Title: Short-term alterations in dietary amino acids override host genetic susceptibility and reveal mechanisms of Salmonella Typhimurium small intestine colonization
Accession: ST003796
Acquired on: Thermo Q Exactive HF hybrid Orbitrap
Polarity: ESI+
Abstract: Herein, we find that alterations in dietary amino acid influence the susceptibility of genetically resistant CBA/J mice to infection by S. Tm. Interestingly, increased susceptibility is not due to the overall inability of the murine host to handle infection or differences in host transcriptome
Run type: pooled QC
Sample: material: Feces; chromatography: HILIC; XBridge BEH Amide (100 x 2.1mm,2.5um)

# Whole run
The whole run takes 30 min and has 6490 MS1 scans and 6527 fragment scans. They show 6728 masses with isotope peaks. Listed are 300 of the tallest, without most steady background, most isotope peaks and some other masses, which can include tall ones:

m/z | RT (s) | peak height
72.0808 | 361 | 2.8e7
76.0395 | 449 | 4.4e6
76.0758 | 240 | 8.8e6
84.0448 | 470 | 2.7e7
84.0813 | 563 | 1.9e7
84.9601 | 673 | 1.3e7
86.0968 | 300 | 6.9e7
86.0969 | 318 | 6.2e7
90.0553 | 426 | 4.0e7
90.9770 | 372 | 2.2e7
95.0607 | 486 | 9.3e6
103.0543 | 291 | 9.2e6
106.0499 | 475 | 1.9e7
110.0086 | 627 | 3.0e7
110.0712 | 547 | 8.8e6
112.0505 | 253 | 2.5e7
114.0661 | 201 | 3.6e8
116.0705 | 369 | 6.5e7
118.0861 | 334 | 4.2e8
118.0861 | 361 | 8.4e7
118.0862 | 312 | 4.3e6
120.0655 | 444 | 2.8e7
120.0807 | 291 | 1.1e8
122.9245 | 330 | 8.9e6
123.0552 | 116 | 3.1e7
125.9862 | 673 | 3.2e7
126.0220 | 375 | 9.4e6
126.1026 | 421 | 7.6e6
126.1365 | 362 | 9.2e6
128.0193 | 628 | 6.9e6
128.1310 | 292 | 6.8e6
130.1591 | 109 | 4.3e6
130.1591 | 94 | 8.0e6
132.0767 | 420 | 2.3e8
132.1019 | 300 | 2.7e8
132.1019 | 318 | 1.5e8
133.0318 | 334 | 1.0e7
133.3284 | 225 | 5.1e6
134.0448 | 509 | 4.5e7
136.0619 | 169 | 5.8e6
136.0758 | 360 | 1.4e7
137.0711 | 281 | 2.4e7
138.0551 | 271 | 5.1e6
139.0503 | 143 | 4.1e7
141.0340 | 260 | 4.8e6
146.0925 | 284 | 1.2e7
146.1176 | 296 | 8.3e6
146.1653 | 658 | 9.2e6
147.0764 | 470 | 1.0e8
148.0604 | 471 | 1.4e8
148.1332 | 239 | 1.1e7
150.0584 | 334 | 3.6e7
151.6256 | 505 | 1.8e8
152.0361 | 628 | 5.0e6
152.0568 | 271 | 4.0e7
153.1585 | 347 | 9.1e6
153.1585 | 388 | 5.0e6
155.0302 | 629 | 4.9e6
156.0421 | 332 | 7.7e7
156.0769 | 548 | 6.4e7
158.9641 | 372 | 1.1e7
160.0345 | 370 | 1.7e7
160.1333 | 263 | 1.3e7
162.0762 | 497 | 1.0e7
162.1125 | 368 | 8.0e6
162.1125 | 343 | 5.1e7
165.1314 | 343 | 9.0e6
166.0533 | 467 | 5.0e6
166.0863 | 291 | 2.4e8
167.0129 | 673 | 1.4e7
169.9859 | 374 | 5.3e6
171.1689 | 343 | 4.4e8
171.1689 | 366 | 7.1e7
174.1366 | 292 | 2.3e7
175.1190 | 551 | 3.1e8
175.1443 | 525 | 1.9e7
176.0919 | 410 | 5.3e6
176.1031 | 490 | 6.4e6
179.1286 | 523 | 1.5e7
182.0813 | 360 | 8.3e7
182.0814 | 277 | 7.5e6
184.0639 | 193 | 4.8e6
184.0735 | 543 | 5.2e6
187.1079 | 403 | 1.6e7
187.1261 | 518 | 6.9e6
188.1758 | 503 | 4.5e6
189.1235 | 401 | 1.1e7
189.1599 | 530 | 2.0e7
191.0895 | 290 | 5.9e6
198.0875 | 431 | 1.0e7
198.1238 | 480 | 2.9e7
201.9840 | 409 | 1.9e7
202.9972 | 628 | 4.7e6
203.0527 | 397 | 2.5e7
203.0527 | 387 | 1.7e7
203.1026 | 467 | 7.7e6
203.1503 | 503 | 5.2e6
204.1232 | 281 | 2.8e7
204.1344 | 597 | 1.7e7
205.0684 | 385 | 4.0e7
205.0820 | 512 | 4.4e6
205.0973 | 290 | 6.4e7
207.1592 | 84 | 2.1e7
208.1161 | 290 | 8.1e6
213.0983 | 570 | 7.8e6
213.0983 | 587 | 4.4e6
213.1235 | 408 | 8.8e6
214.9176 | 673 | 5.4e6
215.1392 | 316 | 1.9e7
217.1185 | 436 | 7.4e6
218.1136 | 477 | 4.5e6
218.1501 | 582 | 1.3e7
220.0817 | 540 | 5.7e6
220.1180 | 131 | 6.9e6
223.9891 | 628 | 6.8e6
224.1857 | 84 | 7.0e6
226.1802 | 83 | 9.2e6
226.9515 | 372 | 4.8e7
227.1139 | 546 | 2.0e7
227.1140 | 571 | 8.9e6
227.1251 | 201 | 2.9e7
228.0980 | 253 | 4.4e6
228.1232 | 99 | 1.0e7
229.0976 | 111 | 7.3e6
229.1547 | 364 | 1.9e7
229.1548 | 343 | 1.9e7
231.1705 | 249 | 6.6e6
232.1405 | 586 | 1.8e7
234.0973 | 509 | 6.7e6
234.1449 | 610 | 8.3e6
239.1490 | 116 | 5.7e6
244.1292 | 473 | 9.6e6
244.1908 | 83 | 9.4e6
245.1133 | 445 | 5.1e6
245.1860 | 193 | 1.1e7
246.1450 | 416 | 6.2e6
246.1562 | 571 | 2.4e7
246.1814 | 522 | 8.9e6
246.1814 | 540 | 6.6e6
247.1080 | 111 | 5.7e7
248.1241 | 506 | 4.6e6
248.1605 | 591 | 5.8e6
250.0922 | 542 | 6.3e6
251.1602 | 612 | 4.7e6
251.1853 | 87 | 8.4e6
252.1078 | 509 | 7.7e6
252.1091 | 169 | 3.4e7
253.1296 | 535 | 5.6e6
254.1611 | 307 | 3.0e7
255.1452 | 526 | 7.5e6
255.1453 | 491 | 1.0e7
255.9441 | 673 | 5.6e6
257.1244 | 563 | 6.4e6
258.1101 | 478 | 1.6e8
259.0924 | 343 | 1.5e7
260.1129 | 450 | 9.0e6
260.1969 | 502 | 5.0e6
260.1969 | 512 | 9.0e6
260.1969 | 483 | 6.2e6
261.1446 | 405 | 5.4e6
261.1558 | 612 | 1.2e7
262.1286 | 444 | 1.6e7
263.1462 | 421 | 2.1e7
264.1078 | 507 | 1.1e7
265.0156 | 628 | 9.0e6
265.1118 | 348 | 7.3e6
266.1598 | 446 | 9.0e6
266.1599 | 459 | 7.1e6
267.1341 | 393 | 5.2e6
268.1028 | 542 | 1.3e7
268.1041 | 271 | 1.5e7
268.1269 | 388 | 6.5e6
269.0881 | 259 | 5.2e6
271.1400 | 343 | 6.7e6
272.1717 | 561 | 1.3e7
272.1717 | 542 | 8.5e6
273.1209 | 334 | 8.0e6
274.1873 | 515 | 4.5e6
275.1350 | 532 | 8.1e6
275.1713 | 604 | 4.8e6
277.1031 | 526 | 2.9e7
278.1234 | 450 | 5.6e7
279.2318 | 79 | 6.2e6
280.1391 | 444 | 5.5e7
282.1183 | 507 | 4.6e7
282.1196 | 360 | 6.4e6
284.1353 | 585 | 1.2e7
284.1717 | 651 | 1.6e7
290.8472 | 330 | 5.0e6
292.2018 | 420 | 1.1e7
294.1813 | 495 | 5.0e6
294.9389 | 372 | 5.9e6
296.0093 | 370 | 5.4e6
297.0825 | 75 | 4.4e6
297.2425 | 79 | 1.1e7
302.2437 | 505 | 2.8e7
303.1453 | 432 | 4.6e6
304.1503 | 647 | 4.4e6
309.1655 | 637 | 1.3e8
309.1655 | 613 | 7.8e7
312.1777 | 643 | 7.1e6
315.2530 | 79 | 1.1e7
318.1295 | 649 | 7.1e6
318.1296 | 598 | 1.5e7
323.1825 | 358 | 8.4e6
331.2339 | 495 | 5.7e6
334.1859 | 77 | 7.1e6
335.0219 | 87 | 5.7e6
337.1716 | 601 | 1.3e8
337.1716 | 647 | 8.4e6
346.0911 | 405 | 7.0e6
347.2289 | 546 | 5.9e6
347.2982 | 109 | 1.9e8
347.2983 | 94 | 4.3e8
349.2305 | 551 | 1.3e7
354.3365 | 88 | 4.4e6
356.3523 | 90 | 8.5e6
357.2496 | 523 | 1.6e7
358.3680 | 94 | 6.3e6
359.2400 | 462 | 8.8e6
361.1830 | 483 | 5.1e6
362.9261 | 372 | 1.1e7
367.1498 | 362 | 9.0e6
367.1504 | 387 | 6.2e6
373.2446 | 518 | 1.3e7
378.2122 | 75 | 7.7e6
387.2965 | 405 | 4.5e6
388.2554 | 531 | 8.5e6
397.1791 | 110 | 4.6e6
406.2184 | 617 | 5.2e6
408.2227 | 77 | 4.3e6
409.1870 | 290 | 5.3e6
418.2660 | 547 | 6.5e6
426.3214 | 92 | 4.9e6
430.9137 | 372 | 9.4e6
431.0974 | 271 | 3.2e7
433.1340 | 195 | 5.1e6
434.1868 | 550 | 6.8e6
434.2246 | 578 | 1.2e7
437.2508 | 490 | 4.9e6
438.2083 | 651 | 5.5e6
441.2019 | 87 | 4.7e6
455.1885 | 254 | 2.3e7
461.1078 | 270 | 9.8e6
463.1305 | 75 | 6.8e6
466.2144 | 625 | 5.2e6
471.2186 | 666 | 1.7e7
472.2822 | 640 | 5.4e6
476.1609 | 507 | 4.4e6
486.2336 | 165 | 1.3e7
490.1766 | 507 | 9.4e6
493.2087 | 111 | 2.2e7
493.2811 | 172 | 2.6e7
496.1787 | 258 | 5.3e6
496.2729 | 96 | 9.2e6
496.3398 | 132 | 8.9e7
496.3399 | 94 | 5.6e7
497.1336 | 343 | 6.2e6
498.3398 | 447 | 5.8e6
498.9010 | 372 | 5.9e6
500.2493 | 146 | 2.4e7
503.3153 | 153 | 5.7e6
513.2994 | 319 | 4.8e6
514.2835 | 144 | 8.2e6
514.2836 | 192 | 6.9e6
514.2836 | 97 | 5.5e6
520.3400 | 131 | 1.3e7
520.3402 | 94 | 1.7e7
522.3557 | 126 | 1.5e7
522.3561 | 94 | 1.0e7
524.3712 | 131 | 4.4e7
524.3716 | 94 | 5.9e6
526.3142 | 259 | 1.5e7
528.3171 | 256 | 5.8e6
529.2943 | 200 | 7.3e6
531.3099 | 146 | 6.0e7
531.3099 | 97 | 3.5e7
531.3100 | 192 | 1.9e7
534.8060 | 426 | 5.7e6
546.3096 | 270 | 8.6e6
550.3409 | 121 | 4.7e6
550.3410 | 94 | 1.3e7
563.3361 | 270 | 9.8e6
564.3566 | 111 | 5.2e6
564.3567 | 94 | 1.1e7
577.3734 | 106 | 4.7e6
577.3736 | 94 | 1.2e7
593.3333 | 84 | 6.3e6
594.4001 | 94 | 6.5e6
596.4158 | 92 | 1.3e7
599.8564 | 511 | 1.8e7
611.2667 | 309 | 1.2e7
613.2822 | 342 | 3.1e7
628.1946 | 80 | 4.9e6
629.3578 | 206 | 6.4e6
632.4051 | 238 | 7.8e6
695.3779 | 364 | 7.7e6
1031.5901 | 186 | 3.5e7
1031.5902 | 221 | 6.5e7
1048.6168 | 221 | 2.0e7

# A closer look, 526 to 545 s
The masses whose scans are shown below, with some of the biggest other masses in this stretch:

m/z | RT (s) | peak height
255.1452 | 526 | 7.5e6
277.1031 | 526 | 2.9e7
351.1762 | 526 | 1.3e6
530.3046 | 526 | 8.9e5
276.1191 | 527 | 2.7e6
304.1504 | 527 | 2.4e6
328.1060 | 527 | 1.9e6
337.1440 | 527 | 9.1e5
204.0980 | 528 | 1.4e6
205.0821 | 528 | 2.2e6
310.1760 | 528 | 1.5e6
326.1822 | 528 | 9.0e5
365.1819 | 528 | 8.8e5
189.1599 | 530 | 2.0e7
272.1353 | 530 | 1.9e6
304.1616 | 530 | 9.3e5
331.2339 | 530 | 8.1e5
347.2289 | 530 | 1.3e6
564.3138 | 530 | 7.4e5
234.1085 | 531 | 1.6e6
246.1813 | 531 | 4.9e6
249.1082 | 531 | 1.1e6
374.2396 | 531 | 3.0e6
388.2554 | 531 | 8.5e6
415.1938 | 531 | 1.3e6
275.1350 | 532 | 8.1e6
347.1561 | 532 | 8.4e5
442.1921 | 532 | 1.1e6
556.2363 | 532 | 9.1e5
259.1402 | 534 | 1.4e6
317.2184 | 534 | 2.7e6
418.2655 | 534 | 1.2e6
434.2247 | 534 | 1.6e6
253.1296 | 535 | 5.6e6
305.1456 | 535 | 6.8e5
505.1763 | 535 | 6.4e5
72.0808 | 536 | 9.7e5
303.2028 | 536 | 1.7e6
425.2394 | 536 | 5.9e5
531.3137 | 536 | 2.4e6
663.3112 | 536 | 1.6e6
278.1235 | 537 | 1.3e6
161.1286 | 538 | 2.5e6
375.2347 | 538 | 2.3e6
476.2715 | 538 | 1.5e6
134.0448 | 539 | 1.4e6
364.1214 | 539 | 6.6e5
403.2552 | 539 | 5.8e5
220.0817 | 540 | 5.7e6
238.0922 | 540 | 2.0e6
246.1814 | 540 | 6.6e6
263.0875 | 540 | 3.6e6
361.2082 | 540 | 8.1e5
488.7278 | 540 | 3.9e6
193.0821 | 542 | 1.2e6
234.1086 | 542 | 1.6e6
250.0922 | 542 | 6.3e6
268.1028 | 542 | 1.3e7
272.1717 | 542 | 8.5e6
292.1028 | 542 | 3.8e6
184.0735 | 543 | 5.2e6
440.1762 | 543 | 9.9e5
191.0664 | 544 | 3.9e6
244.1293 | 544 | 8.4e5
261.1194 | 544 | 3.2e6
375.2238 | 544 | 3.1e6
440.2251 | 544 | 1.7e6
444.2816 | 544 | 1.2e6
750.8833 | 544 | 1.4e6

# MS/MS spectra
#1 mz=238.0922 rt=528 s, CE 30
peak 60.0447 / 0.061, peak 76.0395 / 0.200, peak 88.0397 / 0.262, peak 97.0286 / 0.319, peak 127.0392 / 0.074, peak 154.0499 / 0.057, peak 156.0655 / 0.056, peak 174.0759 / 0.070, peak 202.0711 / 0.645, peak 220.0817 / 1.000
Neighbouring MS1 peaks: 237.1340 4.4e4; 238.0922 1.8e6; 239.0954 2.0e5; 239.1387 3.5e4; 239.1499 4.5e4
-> C8H16NO7+; most likely C8H15NO7 as [M+H]+. No structure assigned. Estimated probability 0.99. Class: Carboxylic acids and derivatives.
Assigned peaks:
  60.0447 C2H6NO+ (C6H10O6 lost)
  76.0395 C2H6NO2+ (C6H10O5 lost)
  88.0397 C3H6NO2+ (C5H10O5 lost)
  97.0286 C5H5O2+
  127.0392 C6H7O3+
  154.0499 C7H8NO3+
  156.0655 C7H10NO3+
  174.0759 C7H12NO4+ (CH2O2 + H2O lost)
  202.0711 C8H12NO5+ (2 H2O lost)
  220.0817 C8H14NO6+ (H2O lost)

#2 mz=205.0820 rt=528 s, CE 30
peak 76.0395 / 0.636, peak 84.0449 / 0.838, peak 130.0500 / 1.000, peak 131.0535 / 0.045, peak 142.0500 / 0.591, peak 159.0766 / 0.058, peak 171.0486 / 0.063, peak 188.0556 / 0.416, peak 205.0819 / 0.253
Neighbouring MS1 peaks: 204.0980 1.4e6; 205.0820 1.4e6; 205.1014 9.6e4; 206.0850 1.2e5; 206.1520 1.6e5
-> Neutral formula C7H12N2O5 ([M+H]+); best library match Glutamylglycine, SMILES NC(CCC(=O)NCC(=O)O)C(=O)O.
Assigned peaks:
  76.0395 C2H6NO2+ (C5H7NO3 lost)
  84.0449 C4H6NO+ (C3H7NO4 lost)
  130.0500 C5H8NO3+ (C2H5NO2 lost)
  142.0500 C6H8NO3+ (CH5NO2 lost)
  159.0766 C6H11N2O3+ (CH2O2 lost)
  188.0556 C7H10NO5+ (NH3 lost)
  205.0819 C7H13N2O5+ precursor

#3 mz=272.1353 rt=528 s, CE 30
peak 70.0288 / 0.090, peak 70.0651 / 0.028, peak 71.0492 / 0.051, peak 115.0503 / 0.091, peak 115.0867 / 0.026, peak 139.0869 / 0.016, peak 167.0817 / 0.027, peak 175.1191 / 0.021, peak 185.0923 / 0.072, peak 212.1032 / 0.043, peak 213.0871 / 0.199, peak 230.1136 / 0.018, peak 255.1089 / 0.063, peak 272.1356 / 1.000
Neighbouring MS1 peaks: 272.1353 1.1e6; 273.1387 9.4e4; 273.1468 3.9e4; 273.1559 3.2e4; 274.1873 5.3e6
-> C10H18N5O4+; most likely C10H17N5O4 as [M+H]+. No structure assigned. Estimated probability 0.97. Class: Carboxylic acids and derivatives.
Assigned peaks:
  70.0288 C3H4NO+
  70.0651 C4H8N+
  71.0492 C4H7O+
  115.0503 C4H7N2O2+ (C6H11N3O2 lost)
  115.0867 C5H11N2O+ (C5H7N3O3 lost)
  139.0869 C7H11N2O+ (C3H7N3O3 lost)
  167.0817 C8H11N2O2+ (C2H7N3O2 lost)
  175.1191 C6H15N4O2+ (C4H3NO2 lost)
  185.0923 C8H13N2O3+ (C2H5N3O lost)
  212.1032 C9H14N3O3+ (CH4N2O lost)
  213.0871 C9H13N2O4+ (CH5N3 lost)
  230.1136 C9H16N3O4+ (CH2N2 lost)
  255.1089 C10H15N4O4+ (NH3 lost)
  272.1356 C10H18N5O4+ precursor

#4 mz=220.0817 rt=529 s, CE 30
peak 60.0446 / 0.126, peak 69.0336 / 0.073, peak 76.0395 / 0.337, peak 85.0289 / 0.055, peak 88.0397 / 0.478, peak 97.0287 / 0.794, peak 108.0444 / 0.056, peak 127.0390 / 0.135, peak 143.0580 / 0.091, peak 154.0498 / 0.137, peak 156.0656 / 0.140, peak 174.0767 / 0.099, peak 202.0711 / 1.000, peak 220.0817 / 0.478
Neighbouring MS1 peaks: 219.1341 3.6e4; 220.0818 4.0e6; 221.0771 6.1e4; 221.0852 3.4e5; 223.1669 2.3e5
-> Comes out with scan 1, and the two masses fit one molecule, C8H15NO7, as [M+H]+ there and [M+H-H2O]+ here. That would make the ion C8H14NO6+.
Assigned peaks:
  60.0446 C2H6NO+ (C6H8O5 lost)
  69.0336 C4H5O+ (C4H9NO5 lost)
  76.0395 C2H6NO2+ (C6H8O4 lost)
  85.0289 C4H5O2+ (C4H9NO4 lost)
  88.0397 C3H6NO2+ (C5H8O4 lost)
  97.0287 C5H5O2+ (C3H9NO4 lost)
  108.0444 C6H6NO+
  127.0390 C6H7O3+ (C2H7NO3 lost)
  154.0498 C7H8NO3+
  156.0656 C7H10NO3+ (CH2O2 + H2O lost)
  174.0767 C7H12NO4+ (CH2O2 lost)
  202.0711 C8H12NO5+ (H2O lost)
  220.0817 C8H14NO6+ precursor

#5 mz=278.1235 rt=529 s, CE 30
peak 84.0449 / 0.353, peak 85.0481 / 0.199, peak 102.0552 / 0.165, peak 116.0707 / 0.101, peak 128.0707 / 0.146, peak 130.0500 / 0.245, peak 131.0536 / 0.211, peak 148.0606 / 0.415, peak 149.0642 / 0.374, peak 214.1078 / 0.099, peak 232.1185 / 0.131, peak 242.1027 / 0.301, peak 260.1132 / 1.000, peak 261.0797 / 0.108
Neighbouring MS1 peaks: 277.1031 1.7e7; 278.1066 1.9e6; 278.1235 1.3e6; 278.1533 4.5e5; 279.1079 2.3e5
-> C11H20NO7+; most likely C11H19NO7 as [M+H]+. No structure assigned. Estimated probability 0.98.
Assigned peaks:
  84.0449 C4H6NO+ (C7H14O6 lost)
  102.0552 C4H8NO2+ (C7H12O5 lost)
  116.0707 C5H10NO2+ (C6H10O5 lost)
  128.0707 C6H10NO2+ (C5H10O5 lost)
  130.0500 C5H8NO3+ (C6H12O4 lost)
  148.0606 C5H10NO4+ (C6H10O3 lost)
  214.1078 C10H16NO4+ (CH2O2 + H2O lost)
  232.1185 C10H18NO5+ (CH2O2 lost)
  242.1027 C11H16NO5+ (2 H2O lost)
  260.1132 C11H18NO6+ (H2O lost)

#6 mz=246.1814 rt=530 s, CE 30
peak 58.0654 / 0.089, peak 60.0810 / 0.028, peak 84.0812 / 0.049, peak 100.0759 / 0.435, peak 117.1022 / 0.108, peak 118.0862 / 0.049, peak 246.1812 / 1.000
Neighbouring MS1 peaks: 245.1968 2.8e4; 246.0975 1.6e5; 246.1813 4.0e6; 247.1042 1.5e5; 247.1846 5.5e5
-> C11H24N3O3+; most likely C11H24N3O3 as [M]+. No structure assigned. Estimated probability 0.70. Class: Carboxylic acids and derivatives.
Assigned peaks:
  58.0654 C3H8N+ (C8H16N2O3 lost)
  60.0810 C3H10N+ (C8H14N2O3 lost)
  84.0812 C5H10N+ (C6H14N2O3 lost)
  100.0759 C5H10NO+ (C6H14N2O2 lost)
  117.1022 C5H13N2O+ (C6H11NO2 lost)
  118.0862 C5H12NO2+ (C6H12N2O lost)
  246.1812 C11H24N3O3+ precursor
Chance of each structure for C11H24N3O3 [M]+:
  C[N+](C)(C)CC(=O)NCCCCC(N)C(=O)O (22%)
  C[N+](C)(C)CC(=O)NC(CCCCN)C(=O)O (in silico) (12%)
  not listed (66%)

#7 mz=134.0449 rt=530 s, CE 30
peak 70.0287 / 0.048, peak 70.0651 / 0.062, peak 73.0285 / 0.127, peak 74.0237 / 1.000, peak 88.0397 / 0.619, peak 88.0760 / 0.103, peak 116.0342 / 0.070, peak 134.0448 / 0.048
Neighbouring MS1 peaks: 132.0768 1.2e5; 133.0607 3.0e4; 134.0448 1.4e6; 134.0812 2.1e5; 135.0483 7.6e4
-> [M+H]+ of Aspartic acid (C4H7NO4); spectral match. NC(CC(=O)O)C(=O)O A positional isomer or stereoisomer could give the same spectrum. Class: Organic acids and derivatives / Carboxylic acids and derivatives.
Assigned peaks:
  70.0287 C3H4NO+ (CH2O2 + H2O lost)
  74.0237 C2H4NO2+ (C2H4O2 lost)
  88.0397 C3H6NO2+ (CH2O2 lost)
  116.0342 C4H6NO3+ (H2O lost)
  134.0448 C4H8NO4+ precursor

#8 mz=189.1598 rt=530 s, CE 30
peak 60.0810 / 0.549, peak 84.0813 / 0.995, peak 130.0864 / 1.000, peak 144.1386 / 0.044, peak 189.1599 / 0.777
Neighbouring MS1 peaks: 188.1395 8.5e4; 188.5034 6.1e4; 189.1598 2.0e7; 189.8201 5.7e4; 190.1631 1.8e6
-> The ion is C9H21N2O2+. Estimated probability 1.00. Class: Carboxylic acids and derivatives.
Assigned peaks:
  60.0810 C3H10N+ (C6H11NO2 lost)
  84.0813 C5H10N+ (C4H11NO2 lost)
  130.0864 C6H12NO2+ (C3H9N lost)
  144.1386 C8H18NO+ (CH3NO lost)
  189.1599 C9H21N2O2+ precursor

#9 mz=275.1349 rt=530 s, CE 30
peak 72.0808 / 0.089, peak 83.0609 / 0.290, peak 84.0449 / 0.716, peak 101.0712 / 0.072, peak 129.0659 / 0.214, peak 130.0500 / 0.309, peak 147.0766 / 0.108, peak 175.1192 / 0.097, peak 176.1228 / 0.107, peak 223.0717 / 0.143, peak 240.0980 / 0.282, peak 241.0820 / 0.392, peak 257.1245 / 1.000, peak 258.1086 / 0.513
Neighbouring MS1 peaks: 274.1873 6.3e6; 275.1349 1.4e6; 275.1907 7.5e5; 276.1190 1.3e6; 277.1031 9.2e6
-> C10H19N4O5+; most likely C10H18N4O5 as [M+H]+. No structure assigned. Estimated probability 0.99. Class: Carboxylic acids and derivatives.
Assigned peaks:
  72.0808 C4H10N+
  83.0609 C4H7N2+ (C6H12N2O5 lost)
  84.0449 C4H6NO+ (C6H13N3O4 lost)
  101.0712 C4H9N2O+ (C6H10N2O4 lost)
  129.0659 C5H9N2O2+ (C5H10N2O3 lost)
  130.0500 C5H8NO3+ (C5H11N3O2 lost)
  147.0766 C5H11N2O3+ (C5H8N2O2 lost)
  175.1192 C6H15N4O2+ (C4H4O3 lost)
  240.0980 C10H14N3O4+ (H2O + NH3 lost)
  257.1245 C10H17N4O4+ (H2O lost)
  258.1086 C10H16N3O5+ (NH3 lost)
Chance of each structure for C10H18N4O5 [M+H]+:
  H-Gln-Gln-OH, NC(=O)CCC(N)C(=O)NC(CCC(N)=O)C(=O)O (42%)
  not listed (58%)

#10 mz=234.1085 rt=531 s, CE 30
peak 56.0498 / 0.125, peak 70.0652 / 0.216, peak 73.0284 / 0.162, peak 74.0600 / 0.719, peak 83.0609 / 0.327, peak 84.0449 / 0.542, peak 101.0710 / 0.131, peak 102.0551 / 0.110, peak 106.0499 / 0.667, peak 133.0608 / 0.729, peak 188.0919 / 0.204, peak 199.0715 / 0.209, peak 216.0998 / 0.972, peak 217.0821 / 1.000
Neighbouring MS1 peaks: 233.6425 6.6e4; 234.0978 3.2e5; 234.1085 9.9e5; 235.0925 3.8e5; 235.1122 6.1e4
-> C8H16N3O5+; most likely C8H15N3O5 as [M+H]+. No structure assigned. Estimated probability 1.00. Class: Carboxylic acids and derivatives.
Assigned peaks:
  56.0498 C3H6N+ (C5H10N2O5 lost)
  70.0652 C4H8N+ (C4H8N2O5 lost)
  73.0284 C3H5O2+ (C5H11N3O3 lost)
  74.0600 C3H8NO+ (C5H8N2O4 lost)
  83.0609 C4H7N2+ (C4H9NO5 lost)
  84.0449 C4H6NO+ (C4H10N2O4 lost)
  101.0710 C4H9N2O+ (C4H7NO4 lost)
  102.0551 C4H8NO2+ (C4H8N2O3 lost)
  106.0499 C3H8NO3+ (C5H8N2O2 lost)
  133.0608 C4H9N2O3+ (C4H7NO2 lost)
  199.0715 C8H11N2O4+ (H2O + NH3 lost)
  217.0821 C8H13N2O5+ (NH3 lost)

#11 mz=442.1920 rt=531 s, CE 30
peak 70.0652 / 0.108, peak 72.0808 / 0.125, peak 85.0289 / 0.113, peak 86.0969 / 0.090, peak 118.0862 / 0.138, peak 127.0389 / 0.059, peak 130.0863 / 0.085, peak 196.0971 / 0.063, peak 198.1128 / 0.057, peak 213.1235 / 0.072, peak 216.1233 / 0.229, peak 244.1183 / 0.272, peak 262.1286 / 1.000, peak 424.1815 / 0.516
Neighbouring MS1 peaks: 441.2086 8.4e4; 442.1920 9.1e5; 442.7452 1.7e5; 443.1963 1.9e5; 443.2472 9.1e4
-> The ion is C17H32NO12+. Estimated probability 1.00.
Assigned peaks:
  70.0652 C4H8N+
  72.0808 C4H10N+
  85.0289 C4H5O2+
  86.0969 C5H12N+
  118.0862 C5H12NO2+
  127.0389 C6H7O3+
  130.0863 C6H12NO2+
  196.0971 C10H14NO3+
  198.1128 C10H16NO3+
  216.1233 C10H18NO4+
  244.1183 C11H18NO5+ (C6H14O7 lost)
  262.1286 C11H20NO6+ (C6H12O6 lost)
  424.1815 C17H30NO11+ (H2O lost)

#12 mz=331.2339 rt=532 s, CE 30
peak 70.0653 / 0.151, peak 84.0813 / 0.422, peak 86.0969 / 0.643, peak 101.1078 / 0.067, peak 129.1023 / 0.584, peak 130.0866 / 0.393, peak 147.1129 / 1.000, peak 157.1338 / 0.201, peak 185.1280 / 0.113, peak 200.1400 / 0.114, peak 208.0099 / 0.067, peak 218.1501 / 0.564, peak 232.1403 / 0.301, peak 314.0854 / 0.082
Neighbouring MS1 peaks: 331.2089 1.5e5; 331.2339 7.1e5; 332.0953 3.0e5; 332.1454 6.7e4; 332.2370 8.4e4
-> Level 3: related to the [M+H]+ ion of isoleucylisoleucyllysine, CCC(C)C(N)C(=O)NC(C(=O)NC(CCCCN)C(=O)O)C(C)CC, with -C3H6 (-42.0470 Da). Ion C15H31N4O4+, neutral C15H30N4O4. The scaffold is a hypothesis.
Assigned peaks:
  70.0653 C4H8N+
  84.0813 C5H10N+
  86.0969 C5H12N+
  101.1078 C5H13N2+
  129.1023 C6H13N2O+
  130.0866 C6H12NO2+
  147.1129 C6H15N2O2+ (C9H16N2O2 lost)
  157.1338 C8H17N2O+ (C7H14N2O3 lost)
  185.1280 C9H17N2O2+ (C6H14N2O2 lost)
  200.1400 C9H18N3O2+ (C6H13NO2 lost)
  218.1501 C9H20N3O3+ (C6H11NO lost)

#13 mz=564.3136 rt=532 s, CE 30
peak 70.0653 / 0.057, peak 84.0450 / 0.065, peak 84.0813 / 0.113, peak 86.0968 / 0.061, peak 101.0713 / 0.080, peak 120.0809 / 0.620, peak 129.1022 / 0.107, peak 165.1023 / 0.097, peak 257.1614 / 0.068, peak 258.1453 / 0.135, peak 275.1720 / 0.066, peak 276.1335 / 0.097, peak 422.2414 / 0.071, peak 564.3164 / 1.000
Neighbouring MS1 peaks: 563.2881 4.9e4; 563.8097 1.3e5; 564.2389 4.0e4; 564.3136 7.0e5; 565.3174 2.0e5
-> C26H42N7O7+; most likely C26H41N7O7 as [M+H]+. No structure assigned. Estimated probability 0.98. Class: Polypeptides.
Assigned peaks:
  70.0653 C4H8N+
  84.0450 C4H6NO+
  84.0813 C5H10N+
  86.0968 C5H12N+
  101.0713 C4H9N2O+
  120.0809 C8H10N+
  129.1022 C6H13N2O+
  165.1023 C9H13N2O+
  257.1614 C11H21N4O3+
  258.1453 C11H20N3O4+
  275.1720 C11H23N4O4+
  276.1335 C12H16N6O2+•
  564.3164 C26H42N7O7+ precursor
Chance of each structure for C26H41N7O7 [M+H]+:
  CC(N)C(=O)NC(C)C(=O)NC(Cc1ccccc1)C(=O)NC(CCC(N)=O)C(=O)NC(CCCCN)C(=O)O (in silico) (21%)
  not listed (79%)

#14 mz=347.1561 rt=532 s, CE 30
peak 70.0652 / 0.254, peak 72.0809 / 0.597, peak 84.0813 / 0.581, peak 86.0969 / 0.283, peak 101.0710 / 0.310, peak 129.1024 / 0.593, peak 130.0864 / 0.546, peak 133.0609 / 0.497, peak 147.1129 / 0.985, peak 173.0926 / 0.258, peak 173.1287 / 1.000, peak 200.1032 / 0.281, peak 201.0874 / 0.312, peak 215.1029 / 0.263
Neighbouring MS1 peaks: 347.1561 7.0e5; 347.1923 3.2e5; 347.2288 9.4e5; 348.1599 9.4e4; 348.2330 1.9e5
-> C13H23N4O7+; most likely C13H22N4O7 as [M+H]+. No structure assigned. Estimated probability 0.99.
Assigned peaks:
  70.0652 C4H8N+
  72.0809 C4H10N+
  84.0813 C5H10N+
  86.0969 C5H12N+
  101.0710 C4H9N2O+
  129.1024 C6H13N2O+
  130.0864 C6H12NO2+
  133.0609 C4H9N2O3+
  147.1129 C6H15N2O2+
  173.0926 C7H13N2O3+ (C6H10N2O4 lost)
  173.1287 C8H17N2O2+ (C5H6N2O5 lost)
  200.1032 C8H14N3O3+ (C5H9NO4 lost)
  201.0874 C8H13N2O4+ (C5H10N2O3 lost)
  215.1029 C9H15N2O4+ (C4H8N2O3 lost)

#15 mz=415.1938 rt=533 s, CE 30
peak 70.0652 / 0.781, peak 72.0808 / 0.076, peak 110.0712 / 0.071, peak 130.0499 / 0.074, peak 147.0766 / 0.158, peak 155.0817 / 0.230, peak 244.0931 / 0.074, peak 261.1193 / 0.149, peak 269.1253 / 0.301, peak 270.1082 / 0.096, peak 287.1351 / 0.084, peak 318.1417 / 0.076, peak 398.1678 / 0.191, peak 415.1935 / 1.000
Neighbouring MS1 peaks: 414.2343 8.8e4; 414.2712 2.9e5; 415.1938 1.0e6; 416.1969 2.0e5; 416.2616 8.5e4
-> C16H27N6O7+; most likely C16H26N6O7 as [M+H]+. No structure assigned. Estimated probability 1.00. Class: Polypeptides.
Assigned peaks:
  70.0652 C4H8N+
  72.0808 C4H10N+
  110.0712 C5H8N3+
  130.0499 C5H8NO3+
  147.0766 C5H11N2O3+
  155.0817 C7H11N2O2+
  244.0931 C9H14N3O5+ (C7H13N3O2 lost)
  261.1193 C9H17N4O5+ (C7H10N2O2 lost)
  269.1253 C11H17N4O4+ (C5H10N2O3 lost)
  270.1082 C11H16N3O5+ (C5H11N3O2 lost)
  287.1351 C11H19N4O5+ (C5H8N2O2 lost)
  318.1417 C11H20N5O6+ (C5H7NO lost)
  398.1678 C16H24N5O7+ (NH3 lost)
  415.1935 C16H27N6O7+ precursor
Chance of each structure for C16H26N6O7 [M+H]+:
  NC(=O)CCC(NC(=O)C(CC(N)=O)NC(=O)CNC(=O)C1CCCN1)C(=O)O (in silico) (20%)
  not listed (80%)

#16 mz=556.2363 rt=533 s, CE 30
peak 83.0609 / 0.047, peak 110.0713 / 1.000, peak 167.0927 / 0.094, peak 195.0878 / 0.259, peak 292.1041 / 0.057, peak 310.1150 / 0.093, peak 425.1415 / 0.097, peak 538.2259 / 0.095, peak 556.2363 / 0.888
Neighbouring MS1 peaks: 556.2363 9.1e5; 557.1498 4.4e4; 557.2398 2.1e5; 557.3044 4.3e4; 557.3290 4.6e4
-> C22H34N7O10+; most likely C22H33N7O10 as [M+H]+. No structure assigned. Estimated probability 0.98.
Assigned peaks:
  83.0609 C4H7N2+
  110.0713 C5H8N3+
  167.0927 C7H11N4O+
  195.0878 C8H11N4O2+
  292.1041 C12H14N5O4+
  310.1150 C12H16N5O5+
  425.1415 C16H21N6O8+ (C6H13NO2 lost)
  538.2259 C22H32N7O9+ (H2O lost)
  556.2363 C22H34N7O10+ precursor
Chance of each structure for C22H33N7O10 [M+H]+:
  CC(C)CC(NC(=O)C(CC(=O)O)NC(=O)C(CC(=O)O)NC(=O)CNC(=O)C(N)Cc1cnc[nH]1)C(=O)O (in silico) (8%)
  CCC(C)C(NC(=O)C(CC(=O)O)NC(=O)C(CC(=O)O)NC(=O)CNC(=O)C(N)Cc1cnc[nH]1)C(=O)O (in silico) (6%)
  not listed (86%)

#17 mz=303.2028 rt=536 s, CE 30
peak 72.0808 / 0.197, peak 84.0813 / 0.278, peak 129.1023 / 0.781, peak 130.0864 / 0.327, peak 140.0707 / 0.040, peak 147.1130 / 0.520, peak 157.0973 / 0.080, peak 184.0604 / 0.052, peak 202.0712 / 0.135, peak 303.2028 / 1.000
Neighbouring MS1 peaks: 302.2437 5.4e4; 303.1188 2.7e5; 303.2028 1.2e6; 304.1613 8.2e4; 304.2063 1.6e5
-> C13H27N4O4+; most likely C13H26N4O4 as [M+H]+. No structure assigned. Estimated probability 0.99.
Assigned peaks:
  72.0808 C4H10N+
  84.0813 C5H10N+
  129.1023 C6H13N2O+ (C7H14N2O3 lost)
  130.0864 C6H12NO2+ (C7H15N3O2 lost)
  140.0707 C7H10NO2+ (C6H17N3O2 lost)
  147.1130 C6H15N2O2+ (C7H12N2O2 lost)
  157.0973 C7H13N2O2+ (C6H14N2O2 lost)
  303.2028 C13H27N4O4+ precursor
Chance of each structure for C13H26N4O4 [M+H]+:
  glycylvalyllysine, CC(C)C(NC(=O)CN)C(=O)NC(CCCCN)C(=O)O (48%)
  not listed (52%)

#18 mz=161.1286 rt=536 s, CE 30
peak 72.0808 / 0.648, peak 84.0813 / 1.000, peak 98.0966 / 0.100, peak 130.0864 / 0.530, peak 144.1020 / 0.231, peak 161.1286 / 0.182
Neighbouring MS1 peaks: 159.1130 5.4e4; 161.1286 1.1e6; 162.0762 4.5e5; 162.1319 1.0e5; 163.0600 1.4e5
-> C7H16N2O2, [M+H]+: N-Methyllysine or an isomer (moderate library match). CNCCCCC(N)C(=O)O.
Assigned peaks:
  84.0813 C5H10N+ (C2H7NO2 lost)
  98.0966 C6H12N+ (CH5NO2 lost)
  130.0864 C6H12NO2+ (CH5N lost)
  144.1020 C7H14NO2+ (NH3 lost)
  161.1286 C7H17N2O2+ precursor

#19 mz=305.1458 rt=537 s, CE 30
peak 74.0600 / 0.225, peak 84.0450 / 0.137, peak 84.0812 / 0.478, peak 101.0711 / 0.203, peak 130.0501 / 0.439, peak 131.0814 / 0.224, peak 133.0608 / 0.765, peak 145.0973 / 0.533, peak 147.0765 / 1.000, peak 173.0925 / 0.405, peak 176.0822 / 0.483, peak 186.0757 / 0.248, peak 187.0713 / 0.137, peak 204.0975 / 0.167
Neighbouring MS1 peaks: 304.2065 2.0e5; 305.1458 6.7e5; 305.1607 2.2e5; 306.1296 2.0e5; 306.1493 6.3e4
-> Tentative composition C11H21N4O6+. Estimated probability 0.89.
Assigned peaks:
  74.0600 C3H8NO+
  84.0450 C4H6NO+
  84.0812 C5H10N+
  101.0711 C4H9N2O+
  130.0501 C5H8NO3+ (C6H13N3O3 lost)
  131.0814 C5H11N2O2+ (C6H10N2O4 lost)
  133.0608 C4H9N2O3+ (C7H12N2O3 lost)
  145.0973 C6H13N2O2+ (C5H8N2O4 lost)
  147.0765 C5H11N2O3+ (C6H10N2O3 lost)
  173.0925 C7H13N2O3+ (C4H8N2O3 lost)
  176.0822 C9H10N3O+
  186.0757 C8H12NO4+ (C3H9N3O2 lost)
  187.0713 C7H11N2O4+ (C4H10N2O2 lost)
  204.0975 C7H14N3O4+ (C4H7NO2 lost)
Chance of each structure for C11H20N4O6 [M+H]+:
  Ser-Ala-Gln, CC(NC(=O)C(N)CO)C(=O)NC(CCC(N)=O)C(=O)O (19%)
  Thr-Ala-Asn, CC(NC(=O)C(N)C(C)O)C(=O)NC(CC(N)=O)C(=O)O (9%)
  Thr-Gly-Gln, CC(O)C(N)C(=O)NCC(=O)NC(CCC(N)=O)C(=O)O (6%)
  Ala-Ser-Gln, CC(N)C(=O)NC(CO)C(=O)NC(CCC(N)=O)C(=O)O (6%)
  Ala-Thr-Asn, CC(N)C(=O)NC(C(=O)NC(CC(N)=O)C(=O)O)C(C)O (5%)
  not listed (55%)

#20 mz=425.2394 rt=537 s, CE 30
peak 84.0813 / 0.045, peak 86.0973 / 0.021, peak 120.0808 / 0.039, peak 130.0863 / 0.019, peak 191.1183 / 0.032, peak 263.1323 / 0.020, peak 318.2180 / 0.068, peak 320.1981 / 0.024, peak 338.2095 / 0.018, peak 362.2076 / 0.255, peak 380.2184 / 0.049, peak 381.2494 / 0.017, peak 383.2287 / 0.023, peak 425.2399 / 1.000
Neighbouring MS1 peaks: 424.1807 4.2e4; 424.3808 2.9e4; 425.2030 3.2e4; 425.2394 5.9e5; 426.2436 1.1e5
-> The ion is C20H33N4O6+. Estimated probability 0.99. Class: Carboxylic acids and derivatives.
Assigned peaks:
  84.0813 C5H10N+
  86.0973 C5H12N+
  120.0808 C8H10N+
  130.0863 C6H12NO2+
  191.1183 C11H15N2O+
  318.2180 C18H28N3O2+ (C2H5NO4 lost)
  362.2076 C19H28N3O4+ (CH5NO2 lost)
  380.2184 C19H30N3O5+ (CH3NO lost)
  381.2494 C19H33N4O4+ (CO2 lost)
  383.2287 C18H31N4O5+ (C2H2O lost)
  425.2399 C20H33N4O6+ precursor

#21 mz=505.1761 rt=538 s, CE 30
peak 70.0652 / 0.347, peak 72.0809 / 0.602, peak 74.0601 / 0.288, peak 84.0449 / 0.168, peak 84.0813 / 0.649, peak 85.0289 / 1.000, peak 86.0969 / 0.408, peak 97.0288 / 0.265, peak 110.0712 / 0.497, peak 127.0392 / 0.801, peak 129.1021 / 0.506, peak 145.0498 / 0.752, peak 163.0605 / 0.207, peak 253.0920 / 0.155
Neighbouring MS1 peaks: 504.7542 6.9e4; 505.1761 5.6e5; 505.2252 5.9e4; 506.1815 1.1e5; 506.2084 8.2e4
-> Small ions: 163.0605 C6H11O5+, 145.0498 C6H9O4+, 129.1021 C6H13N2O+, 127.0392 C6H7O3+, 110.0712 C5H8N3+, 97.0288 C5H5O2+, 86.0969 C5H12N+, 85.0289 C4H5O2+, 84.0449 C4H6NO+, 74.0601 C3H8NO+, 72.0809 C4H10N+, 70.0652 C4H8N+. Formula candidates: C31H25N2O5+ 0.42.

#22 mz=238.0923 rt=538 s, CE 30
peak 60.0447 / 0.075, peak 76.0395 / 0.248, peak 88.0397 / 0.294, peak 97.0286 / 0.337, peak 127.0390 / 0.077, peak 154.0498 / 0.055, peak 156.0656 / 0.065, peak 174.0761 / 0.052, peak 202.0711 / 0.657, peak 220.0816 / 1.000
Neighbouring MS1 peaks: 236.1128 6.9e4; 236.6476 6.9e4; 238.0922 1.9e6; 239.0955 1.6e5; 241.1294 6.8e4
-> C8H16NO7+; most likely C8H15NO7 as [M+H]+. No structure assigned. Estimated probability 0.99. Class: Carboxylic acids and derivatives.
Assigned peaks:
  60.0447 C2H6NO+ (C6H10O6 lost)
  76.0395 C2H6NO2+ (C6H10O5 lost)
  88.0397 C3H6NO2+ (C5H10O5 lost)
  97.0286 C5H5O2+
  127.0390 C6H7O3+
  154.0498 C7H8NO3+
  156.0656 C7H10NO3+
  174.0761 C7H12NO4+ (CH2O2 + H2O lost)
  202.0711 C8H12NO5+ (2 H2O lost)
  220.0816 C8H14NO6+ (H2O lost)

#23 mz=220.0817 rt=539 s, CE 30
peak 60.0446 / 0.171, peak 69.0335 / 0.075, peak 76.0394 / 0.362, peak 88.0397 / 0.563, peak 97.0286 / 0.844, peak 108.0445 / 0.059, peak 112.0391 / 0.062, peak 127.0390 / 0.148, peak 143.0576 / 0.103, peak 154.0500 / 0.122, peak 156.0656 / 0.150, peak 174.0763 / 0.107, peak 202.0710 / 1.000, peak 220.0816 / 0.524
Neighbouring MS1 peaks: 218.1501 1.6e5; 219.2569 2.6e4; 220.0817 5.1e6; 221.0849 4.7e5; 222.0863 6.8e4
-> Appears at about the same time as scan 1, and together they fit one molecule, C8H15NO7, as [M+H]+ there and [M+H-H2O]+ here. The ion is then C8H14NO6+.
Assigned peaks:
  60.0446 C2H6NO+ (C6H8O5 lost)
  69.0335 C4H5O+ (C4H9NO5 lost)
  76.0394 C2H6NO2+ (C6H8O4 lost)
  88.0397 C3H6NO2+ (C5H8O4 lost)
  97.0286 C5H5O2+ (C3H9NO4 lost)
  108.0445 C6H6NO+
  112.0391 C5H6NO2+ (C3H8O4 lost)
  127.0390 C6H7O3+ (C2H7NO3 lost)
  154.0500 C7H8NO3+
  156.0656 C7H10NO3+ (CH2O2 + H2O lost)
  174.0763 C7H12NO4+ (CH2O2 lost)
  202.0710 C8H12NO5+ (H2O lost)
  220.0816 C8H14NO6+ precursor

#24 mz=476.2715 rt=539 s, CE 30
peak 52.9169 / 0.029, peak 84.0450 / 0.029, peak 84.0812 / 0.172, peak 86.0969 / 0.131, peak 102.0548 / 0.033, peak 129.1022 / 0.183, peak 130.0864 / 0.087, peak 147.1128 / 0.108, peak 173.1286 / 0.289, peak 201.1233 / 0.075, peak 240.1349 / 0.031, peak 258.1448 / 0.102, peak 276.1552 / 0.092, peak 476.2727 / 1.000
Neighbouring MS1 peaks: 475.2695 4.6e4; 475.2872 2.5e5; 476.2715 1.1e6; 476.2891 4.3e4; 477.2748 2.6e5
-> C20H38N5O8+; most likely C20H37N5O8 as [M+H]+. No structure assigned. Estimated probability 0.93. Class: Polypeptides.
Assigned peaks:
  84.0450 C4H6NO+
  84.0812 C5H10N+
  86.0969 C5H12N+
  102.0548 C4H8NO2+
  129.1022 C6H13N2O+
  130.0864 C6H12NO2+
  147.1128 C6H15N2O2+
  173.1286 C8H17N2O2+
  201.1233 C9H17N2O3+
  240.1349 C11H18N3O3+
  258.1448 C11H20N3O4+
  276.1552 C11H22N3O5+
  476.2727 C20H38N5O8+ precursor
Chance of each structure for C20H37N5O8 [M+H]+:
  CC(C)CC(NC(=O)C(N)CO)C(=O)NC(CCC(=O)O)C(=O)NC(CCCCN)C(=O)O (in silico) (6%)
  CCC(C)C(NC(=O)C(N)CO)C(=O)NC(CCC(=O)O)C(=O)NC(CCCCN)C(=O)O (in silico) (4%)
  CC(C)CC(N)C(=O)NC(CO)C(=O)NC(CCC(=O)O)C(=O)NC(CCCCN)C(=O)O (in silico) (3%)
  not listed (87%)

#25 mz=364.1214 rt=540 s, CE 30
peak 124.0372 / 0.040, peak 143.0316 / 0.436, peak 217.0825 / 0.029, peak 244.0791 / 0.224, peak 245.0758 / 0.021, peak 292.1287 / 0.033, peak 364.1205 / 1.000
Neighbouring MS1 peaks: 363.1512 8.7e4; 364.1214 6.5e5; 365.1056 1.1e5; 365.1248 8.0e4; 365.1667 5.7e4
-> C12H23NNaO10+; most likely C12H23NO10 as [M+Na]+. No structure assigned. Estimated probability 0.97.
Assigned peaks:
  124.0372 C4H7NNaO2+
  143.0316 C4H8NaO4+
  244.0791 C8H15NNaO6+ (C4H8O4 lost)
  364.1205 C12H23NNaO10+ precursor

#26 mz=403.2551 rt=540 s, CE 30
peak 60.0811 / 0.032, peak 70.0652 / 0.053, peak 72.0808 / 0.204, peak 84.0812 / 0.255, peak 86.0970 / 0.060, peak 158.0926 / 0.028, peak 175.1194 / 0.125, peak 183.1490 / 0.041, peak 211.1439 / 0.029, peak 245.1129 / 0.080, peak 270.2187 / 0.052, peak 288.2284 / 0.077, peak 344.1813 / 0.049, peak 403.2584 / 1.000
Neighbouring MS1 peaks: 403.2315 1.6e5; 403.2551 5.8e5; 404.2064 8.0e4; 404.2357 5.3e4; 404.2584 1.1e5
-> Losses from the precursor: C3H9N to 344.1813. Formula candidates: C18H35N4O6+ 0.67. The first would be C18H34N4O6 as [M+H]+. Assuming C18H35N4O6+: assigned ions: 344.1813 C15H26N3O6+, 288.2284 C14H30N3O3+, 270.2187 C14H28N3O2+, 245.1129 C10H17N2O5+, 211.1439 C11H19N2O2+, 183.1490 C10H19N2O+, 175.1194 C6H15N4O2+, 158.0926 C6H12N3O2+, 86.0970 C5H12N+, 84.0812 C5H10N+, 72.0808 C4H10N+, 70.0652 C4H8N+, 60.0811 C3H10N+.

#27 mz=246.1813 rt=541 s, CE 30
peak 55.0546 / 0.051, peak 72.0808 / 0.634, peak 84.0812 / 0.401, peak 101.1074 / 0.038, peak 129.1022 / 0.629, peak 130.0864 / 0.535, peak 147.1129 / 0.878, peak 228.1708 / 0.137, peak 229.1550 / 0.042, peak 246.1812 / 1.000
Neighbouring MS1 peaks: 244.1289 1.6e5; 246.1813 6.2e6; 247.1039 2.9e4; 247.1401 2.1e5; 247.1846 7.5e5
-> The ion is C11H24N3O3+. Estimated probability 1.00. Class: Carboxylic acids and derivatives.
Assigned peaks:
  55.0546 C4H7+ (C7H17N3O3 lost)
  72.0808 C4H10N+ (C7H14N2O3 lost)
  84.0812 C5H10N+ (C6H14N2O3 lost)
  101.1074 C5H13N2+ (C6H11NO3 lost)
  129.1022 C6H13N2O+ (C5H11NO2 lost)
  130.0864 C6H12NO2+ (C5H12N2O lost)
  147.1129 C6H15N2O2+ (C5H9NO lost)
  228.1708 C11H22N3O2+ (H2O lost)
  229.1550 C11H21N2O3+ (NH3 lost)
  246.1812 C11H24N3O3+ precursor

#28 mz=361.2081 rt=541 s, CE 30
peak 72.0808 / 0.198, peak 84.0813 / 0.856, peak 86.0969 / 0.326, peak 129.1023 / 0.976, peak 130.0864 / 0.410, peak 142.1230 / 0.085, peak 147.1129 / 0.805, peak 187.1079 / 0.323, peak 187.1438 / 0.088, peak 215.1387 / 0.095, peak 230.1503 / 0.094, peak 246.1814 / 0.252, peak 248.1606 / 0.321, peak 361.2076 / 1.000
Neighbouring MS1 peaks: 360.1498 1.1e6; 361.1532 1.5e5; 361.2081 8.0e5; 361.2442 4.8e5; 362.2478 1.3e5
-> C15H29N4O6+; most likely C15H28N4O6 as [M+H]+. No structure assigned. Estimated probability 1.00. Class: Polypeptides.
Assigned peaks:
  72.0808 C4H10N+
  84.0813 C5H10N+
  86.0969 C5H12N+
  129.1023 C6H13N2O+
  130.0864 C6H12NO2+
  142.1230 C8H16NO+
  147.1129 C6H15N2O2+
  187.1079 C8H15N2O3+ (C7H14N2O3 lost)
  187.1438 C9H19N2O2+ (C6H10N2O4 lost)
  215.1387 C10H19N2O3+ (C5H10N2O3 lost)
  230.1503 C10H20N3O3+ (C5H9NO3 lost)
  246.1814 C11H24N3O3+ (C4H5NO3 lost)
  248.1606 C10H22N3O4+ (C5H7NO2 lost)
  361.2076 C15H29N4O6+ precursor
Chance of each structure for C15H28N4O6 [M+H]+:
  aspartylvalyllysine, CC(C)C(NC(=O)C(N)CC(=O)O)C(=O)NC(CCCCN)C(=O)O (48%)
  not listed (52%)

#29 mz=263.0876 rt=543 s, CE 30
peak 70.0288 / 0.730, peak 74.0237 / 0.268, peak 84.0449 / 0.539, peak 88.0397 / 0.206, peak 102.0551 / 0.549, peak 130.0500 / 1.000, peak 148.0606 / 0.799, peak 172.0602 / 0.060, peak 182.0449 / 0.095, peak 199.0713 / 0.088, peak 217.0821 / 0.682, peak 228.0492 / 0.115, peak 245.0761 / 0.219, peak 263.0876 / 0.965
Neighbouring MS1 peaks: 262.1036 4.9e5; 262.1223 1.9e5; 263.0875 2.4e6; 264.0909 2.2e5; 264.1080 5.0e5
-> C9H15N2O7+; most likely C9H14N2O7 as [M+H]+. No structure assigned. Estimated probability 1.00.
Assigned peaks:
  70.0288 C3H4NO+ (C6H11NO6 lost)
  74.0237 C2H4NO2+ (C7H11NO5 lost)
  84.0449 C4H6NO+ (C5H9NO6 lost)
  88.0397 C3H6NO2+ (C6H9NO5 lost)
  102.0551 C4H8NO2+ (C5H7NO5 lost)
  130.0500 C5H8NO3+ (C4H7NO4 lost)
  148.0606 C5H10NO4+ (C4H5NO3 lost)
  172.0602 C7H10NO4+ (C2H5NO3 lost)
  182.0449 C8H8NO4+
  199.0713 C8H11N2O4+ (CH2O2 + H2O lost)
  217.0821 C8H13N2O5+ (CH2O2 lost)
  245.0761 C9H13N2O6+ (H2O lost)
  263.0876 C9H15N2O7+ precursor
Chance of each structure for C9H14N2O7 [M+H]+:
  beta-Asp-Glu, NC(CC(=O)NC(CCC(=O)O)C(=O)O)C(=O)O (28%)
  Asp-Glu, NC(CC(=O)O)C(=O)NC(CCC(=O)O)C(=O)O (4%)
  not listed (68%)

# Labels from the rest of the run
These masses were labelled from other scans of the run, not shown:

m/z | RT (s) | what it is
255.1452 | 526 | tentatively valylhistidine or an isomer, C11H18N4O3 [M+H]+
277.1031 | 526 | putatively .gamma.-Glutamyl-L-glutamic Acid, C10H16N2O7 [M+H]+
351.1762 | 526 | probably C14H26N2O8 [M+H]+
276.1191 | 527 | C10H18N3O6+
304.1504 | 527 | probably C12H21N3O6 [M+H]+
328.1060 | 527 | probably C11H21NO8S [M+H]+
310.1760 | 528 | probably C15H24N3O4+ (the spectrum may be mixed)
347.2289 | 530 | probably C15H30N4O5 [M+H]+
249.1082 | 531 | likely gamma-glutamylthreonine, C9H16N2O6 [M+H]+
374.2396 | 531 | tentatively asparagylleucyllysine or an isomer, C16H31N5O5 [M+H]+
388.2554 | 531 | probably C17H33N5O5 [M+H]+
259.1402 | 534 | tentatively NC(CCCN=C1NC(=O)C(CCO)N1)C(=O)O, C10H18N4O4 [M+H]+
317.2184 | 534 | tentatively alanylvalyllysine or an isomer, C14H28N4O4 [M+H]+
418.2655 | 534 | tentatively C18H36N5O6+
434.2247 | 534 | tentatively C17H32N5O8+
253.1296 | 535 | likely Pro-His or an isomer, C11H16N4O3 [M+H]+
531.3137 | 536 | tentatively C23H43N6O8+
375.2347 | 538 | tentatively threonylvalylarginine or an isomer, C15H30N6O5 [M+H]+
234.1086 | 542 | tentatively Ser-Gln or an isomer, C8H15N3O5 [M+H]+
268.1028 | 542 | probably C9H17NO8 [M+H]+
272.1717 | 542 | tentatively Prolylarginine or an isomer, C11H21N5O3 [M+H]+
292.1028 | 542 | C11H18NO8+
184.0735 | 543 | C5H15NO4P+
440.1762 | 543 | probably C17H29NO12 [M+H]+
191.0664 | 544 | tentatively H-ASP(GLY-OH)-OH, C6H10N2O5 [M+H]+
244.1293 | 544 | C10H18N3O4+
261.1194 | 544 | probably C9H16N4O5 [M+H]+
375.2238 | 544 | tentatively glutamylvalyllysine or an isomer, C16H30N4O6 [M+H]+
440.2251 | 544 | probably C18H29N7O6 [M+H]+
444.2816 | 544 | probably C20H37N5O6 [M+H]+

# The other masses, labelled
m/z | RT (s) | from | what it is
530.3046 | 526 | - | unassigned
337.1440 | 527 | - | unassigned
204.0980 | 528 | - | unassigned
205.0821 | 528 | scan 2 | putatively Glutamylglycine, C7H12N2O5 [M+H]+
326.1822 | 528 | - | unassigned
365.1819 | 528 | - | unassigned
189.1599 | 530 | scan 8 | C9H21N2O2+
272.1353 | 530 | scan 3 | probably C10H17N5O4 [M+H]+
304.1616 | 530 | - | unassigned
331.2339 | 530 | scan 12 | probably C15H30N4O4 [M+H]+
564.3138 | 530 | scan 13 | probably C26H41N7O7 [M+H]+
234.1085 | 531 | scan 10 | probably C8H15N3O5 [M+H]+
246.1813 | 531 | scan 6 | probably C11H24N3O3 [M]+
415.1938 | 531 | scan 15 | probably C16H26N6O7 [M+H]+
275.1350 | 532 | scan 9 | probably C10H18N4O5 [M+H]+
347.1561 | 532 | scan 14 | probably C13H22N4O7 [M+H]+
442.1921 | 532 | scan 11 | C17H32NO12+
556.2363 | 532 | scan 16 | probably C22H33N7O10 [M+H]+
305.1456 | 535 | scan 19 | tentatively C11H21N4O6+
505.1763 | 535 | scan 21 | unassigned
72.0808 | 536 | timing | probably an in-source fragment of the molecule that gives 161.1286 (tentatively N-Methyllysine or an isomer)
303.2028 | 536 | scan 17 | probably C13H26N4O4 [M+H]+
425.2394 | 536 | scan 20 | C20H33N4O6+
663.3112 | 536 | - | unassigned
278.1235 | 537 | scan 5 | probably C11H19NO7 [M+H]+
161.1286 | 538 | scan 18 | tentatively N-Methyllysine or an isomer, C7H16N2O2 [M+H]+
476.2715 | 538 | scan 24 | probably C20H37N5O8 [M+H]+
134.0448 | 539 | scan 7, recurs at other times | putatively Aspartic acid, C4H7NO4 [M+H]+ (perhaps background, or a peak's tail)
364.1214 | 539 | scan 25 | probably C12H23NO10 [M+Na]+
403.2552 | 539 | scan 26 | unassigned
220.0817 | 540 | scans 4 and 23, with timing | probably [M+H-H2O]+ of the molecule that gives 238.0922 (C8H15NO7)
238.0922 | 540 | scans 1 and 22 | probably C8H15NO7 [M+H]+
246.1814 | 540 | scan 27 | C11H24N3O3+
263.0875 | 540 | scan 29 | probably C9H14N2O7 [M+H]+
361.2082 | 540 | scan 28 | probably C15H28N4O6 [M+H]+
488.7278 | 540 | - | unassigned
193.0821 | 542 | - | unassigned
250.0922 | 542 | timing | probably [M+H-H2O]+ of the molecule that gives 268.1028 (C9H17NO8)
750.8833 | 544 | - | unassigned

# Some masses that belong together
- At 538 s, 2 masses probably come from one molecule, tentatively N-Methyllysine or an isomer (C7H16N2O2): 161.1286 [M+H]+ and 72.0808 fragment.
- At 540 s, 2 masses probably come from one molecule, C8H15NO7: 238.0922 [M+H]+ and 220.0817 [M+H-H2O]+.
- At 542 s, 2 masses probably come from one molecule, C9H17NO8: 268.1028 [M+H]+ and 250.0922 [M+H-H2O]+.